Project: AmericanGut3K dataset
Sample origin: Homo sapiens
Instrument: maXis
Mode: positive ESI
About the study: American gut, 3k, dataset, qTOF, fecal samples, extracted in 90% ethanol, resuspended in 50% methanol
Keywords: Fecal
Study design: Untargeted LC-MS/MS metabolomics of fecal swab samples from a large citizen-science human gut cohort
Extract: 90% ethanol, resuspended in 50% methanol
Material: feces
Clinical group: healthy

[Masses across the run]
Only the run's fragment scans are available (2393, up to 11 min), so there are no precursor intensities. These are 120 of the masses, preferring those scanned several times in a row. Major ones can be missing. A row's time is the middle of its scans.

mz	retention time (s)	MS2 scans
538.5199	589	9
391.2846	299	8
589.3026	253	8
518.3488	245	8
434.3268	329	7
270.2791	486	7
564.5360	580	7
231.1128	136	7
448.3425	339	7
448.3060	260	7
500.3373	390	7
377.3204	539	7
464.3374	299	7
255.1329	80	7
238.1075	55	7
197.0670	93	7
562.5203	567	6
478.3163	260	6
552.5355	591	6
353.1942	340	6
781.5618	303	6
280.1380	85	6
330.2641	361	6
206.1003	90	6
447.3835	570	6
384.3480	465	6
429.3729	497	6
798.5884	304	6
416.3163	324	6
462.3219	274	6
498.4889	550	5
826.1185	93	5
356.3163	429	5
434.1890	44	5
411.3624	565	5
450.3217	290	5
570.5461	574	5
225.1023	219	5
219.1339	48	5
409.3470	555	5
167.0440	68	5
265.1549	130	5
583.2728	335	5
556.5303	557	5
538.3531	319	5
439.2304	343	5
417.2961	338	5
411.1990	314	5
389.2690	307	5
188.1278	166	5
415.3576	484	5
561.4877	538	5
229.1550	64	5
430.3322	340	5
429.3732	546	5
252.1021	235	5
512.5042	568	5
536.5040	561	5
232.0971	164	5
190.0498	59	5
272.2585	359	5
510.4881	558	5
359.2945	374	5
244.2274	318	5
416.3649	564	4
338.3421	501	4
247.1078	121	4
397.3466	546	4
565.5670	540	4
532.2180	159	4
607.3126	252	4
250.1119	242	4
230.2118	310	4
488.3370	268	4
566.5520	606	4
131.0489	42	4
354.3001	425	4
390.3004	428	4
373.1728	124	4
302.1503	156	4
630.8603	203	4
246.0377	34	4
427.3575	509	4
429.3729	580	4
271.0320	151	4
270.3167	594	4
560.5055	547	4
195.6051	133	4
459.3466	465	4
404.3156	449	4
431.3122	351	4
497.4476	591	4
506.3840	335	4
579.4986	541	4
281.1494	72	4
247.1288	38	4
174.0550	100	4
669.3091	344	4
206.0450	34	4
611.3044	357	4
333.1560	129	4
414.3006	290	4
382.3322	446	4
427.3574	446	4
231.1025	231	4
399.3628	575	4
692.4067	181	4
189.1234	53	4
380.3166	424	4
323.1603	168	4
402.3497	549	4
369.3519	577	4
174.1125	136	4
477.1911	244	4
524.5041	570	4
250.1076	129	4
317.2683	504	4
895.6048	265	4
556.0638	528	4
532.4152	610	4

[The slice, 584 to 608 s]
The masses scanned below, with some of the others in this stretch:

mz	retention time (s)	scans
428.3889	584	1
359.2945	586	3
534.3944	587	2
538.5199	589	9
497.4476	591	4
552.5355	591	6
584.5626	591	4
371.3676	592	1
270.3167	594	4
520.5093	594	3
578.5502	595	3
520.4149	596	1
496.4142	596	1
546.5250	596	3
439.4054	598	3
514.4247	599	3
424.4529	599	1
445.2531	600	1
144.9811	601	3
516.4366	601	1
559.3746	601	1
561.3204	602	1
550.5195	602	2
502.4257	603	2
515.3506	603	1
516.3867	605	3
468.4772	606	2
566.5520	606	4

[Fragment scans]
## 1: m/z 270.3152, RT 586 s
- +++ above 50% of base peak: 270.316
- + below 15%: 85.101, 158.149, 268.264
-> Best ion formula, uncertain: C18H40N+.

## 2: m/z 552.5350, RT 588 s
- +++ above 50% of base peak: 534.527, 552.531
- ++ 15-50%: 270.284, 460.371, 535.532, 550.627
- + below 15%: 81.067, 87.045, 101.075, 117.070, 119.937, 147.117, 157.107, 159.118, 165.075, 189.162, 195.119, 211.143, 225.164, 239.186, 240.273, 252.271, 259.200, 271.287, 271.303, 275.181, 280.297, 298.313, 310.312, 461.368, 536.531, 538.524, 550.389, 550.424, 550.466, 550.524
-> The ion is C35H70NO3+.

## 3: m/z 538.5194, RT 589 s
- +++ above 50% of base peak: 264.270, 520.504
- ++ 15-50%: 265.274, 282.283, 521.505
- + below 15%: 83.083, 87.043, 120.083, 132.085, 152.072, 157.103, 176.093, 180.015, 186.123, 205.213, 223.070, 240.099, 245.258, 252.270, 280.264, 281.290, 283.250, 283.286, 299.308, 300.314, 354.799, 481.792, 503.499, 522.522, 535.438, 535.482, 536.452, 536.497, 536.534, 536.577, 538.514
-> The ion is C34H68NO3+. A better scan would help confirm this.

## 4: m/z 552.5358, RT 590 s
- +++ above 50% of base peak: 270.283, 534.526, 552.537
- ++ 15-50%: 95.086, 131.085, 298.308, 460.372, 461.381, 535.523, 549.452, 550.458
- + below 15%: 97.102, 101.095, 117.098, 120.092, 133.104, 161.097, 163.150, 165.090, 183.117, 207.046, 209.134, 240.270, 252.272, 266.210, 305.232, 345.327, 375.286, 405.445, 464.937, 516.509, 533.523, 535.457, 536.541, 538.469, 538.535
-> Fragments with one fitting formula: 131.085 C10H11+, 95.086 C7H11+.

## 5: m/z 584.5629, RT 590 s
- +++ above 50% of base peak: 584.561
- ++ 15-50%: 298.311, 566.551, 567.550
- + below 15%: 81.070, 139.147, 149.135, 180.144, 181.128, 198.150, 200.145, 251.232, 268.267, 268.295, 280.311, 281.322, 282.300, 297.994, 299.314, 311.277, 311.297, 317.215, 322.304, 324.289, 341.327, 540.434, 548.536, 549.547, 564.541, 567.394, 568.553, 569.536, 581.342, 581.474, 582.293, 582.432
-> Best ion formula, uncertain: C36H74NO4+.

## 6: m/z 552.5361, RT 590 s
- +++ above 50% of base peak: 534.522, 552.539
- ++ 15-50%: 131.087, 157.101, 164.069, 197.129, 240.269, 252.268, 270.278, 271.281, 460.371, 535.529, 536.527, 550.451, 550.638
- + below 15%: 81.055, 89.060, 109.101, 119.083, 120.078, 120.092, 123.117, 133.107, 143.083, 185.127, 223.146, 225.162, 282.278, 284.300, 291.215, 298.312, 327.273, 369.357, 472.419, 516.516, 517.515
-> Fragments with one fitting formula: 157.101 C12H13+, 123.117 C9H15+, 109.101 C8H13+, 89.060 C4H9O2+.

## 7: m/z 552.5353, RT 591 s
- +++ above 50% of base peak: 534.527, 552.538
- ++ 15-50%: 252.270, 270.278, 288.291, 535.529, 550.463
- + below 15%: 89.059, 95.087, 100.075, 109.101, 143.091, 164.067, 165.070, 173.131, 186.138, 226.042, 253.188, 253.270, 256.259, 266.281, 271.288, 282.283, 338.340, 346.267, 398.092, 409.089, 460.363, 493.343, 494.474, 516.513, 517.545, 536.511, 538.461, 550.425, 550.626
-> Fragments with one fitting formula: 165.070 C13H9+, 109.101 C8H13+, 100.075 C5H10NO+.

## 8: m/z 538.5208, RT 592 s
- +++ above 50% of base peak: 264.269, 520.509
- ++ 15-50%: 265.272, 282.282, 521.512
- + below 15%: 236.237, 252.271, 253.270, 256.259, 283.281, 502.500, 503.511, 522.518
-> The ion is C34H68NO3+. A better scan would help confirm this.

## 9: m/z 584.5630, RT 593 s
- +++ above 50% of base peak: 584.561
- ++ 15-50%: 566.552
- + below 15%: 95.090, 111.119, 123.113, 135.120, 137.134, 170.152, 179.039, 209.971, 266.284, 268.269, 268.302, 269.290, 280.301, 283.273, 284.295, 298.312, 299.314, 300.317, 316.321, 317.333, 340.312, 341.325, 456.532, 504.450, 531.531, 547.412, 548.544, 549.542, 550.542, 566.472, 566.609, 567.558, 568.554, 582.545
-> The ion is C36H74NO4+. A better scan would help confirm this.

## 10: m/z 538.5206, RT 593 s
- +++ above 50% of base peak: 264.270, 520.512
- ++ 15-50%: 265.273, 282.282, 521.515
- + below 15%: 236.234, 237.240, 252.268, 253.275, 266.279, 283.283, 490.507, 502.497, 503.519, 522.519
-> The ion is C34H68NO3+. A better scan would help confirm this.

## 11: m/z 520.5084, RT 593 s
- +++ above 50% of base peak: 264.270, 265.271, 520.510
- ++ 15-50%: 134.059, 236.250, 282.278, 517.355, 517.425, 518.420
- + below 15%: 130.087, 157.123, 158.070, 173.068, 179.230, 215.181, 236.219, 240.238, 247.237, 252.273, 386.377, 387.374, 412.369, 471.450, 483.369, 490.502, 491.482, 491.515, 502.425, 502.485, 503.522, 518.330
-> The ion is C34H66NO2+.

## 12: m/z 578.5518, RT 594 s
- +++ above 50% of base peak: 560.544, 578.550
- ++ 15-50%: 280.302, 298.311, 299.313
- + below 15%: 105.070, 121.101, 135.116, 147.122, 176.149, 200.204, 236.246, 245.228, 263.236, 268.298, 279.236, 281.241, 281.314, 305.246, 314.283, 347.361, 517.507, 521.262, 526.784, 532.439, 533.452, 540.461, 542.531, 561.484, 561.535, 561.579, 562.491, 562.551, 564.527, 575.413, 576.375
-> Best ion formula, uncertain: C37H72NO3+.

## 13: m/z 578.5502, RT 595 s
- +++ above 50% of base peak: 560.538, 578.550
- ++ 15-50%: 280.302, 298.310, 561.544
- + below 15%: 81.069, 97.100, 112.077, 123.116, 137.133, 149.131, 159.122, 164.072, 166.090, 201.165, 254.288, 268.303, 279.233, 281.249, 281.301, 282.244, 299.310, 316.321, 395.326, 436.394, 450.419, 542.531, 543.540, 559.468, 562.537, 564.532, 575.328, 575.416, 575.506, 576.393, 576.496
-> A weak lead: Cer 37:2;O2, C37H71NO3, [M+H]+. A better scan would help confirm this. Confidence 0.69.
Assigned peaks:
  578.550 = precursor
  560.538 = C37H70NO2+ (loss of H2O)
  316.321 = C19H42NO2+
  298.310 = C19H40NO+
  123.116 = C9H15+
  81.069 = C6H9+

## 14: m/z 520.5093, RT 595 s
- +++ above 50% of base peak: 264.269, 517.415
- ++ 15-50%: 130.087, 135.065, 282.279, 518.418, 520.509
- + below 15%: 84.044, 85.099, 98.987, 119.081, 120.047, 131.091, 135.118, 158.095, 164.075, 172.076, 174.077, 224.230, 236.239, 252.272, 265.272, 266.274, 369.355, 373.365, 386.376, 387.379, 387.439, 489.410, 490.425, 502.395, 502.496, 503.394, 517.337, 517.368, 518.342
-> The ion is C34H66NO2+.

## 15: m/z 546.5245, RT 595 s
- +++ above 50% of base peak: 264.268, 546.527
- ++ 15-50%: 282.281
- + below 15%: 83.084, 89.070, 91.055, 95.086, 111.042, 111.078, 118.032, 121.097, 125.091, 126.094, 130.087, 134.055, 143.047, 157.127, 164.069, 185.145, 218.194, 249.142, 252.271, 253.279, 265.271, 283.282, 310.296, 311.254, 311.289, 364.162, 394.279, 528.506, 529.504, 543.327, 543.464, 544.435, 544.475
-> Lipid: Cer 18:1;O2/18:1 (C36H69NO3, [M+H-H2O]+).
Assigned peaks:
  546.527 = precursor
  264.268 = C18H34N+

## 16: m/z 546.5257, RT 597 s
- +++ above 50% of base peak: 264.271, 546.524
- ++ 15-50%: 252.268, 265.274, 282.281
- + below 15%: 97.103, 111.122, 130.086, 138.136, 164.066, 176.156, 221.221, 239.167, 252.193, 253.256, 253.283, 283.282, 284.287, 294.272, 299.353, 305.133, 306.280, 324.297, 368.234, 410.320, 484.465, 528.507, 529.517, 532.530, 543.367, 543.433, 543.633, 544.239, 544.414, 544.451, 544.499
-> Best ion formula, uncertain: C36H68NO2+.

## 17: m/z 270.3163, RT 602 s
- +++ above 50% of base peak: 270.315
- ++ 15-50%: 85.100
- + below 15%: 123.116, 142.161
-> Best ion formula, uncertain: C18H40N+.

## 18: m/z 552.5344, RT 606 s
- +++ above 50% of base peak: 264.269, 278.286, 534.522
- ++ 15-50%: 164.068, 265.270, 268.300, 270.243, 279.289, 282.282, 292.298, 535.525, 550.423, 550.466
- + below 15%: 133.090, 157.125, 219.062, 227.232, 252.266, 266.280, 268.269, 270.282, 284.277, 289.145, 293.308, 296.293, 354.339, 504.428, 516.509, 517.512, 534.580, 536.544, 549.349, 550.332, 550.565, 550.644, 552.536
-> The ion is C35H70NO3+.

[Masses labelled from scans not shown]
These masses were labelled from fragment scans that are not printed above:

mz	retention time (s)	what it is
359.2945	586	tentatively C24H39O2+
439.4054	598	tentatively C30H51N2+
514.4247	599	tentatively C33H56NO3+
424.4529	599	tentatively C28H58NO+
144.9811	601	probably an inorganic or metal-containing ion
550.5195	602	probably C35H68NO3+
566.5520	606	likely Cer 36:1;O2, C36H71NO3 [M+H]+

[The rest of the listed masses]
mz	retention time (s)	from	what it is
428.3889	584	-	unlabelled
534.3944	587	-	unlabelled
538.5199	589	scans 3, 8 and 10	probably C34H68NO3+
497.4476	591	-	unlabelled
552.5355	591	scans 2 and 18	probably C35H70NO3+
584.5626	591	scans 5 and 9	tentatively C36H74NO4+
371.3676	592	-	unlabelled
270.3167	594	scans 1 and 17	tentatively C18H40N+
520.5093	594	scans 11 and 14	probably C34H66NO2+
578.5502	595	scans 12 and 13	tentatively Cer 37:2;O2, C37H71NO3 [M+H]+
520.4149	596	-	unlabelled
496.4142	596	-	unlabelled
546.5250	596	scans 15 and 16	Cer 18:1;O2/18:1, C36H69NO3 [M+H-H2O]+
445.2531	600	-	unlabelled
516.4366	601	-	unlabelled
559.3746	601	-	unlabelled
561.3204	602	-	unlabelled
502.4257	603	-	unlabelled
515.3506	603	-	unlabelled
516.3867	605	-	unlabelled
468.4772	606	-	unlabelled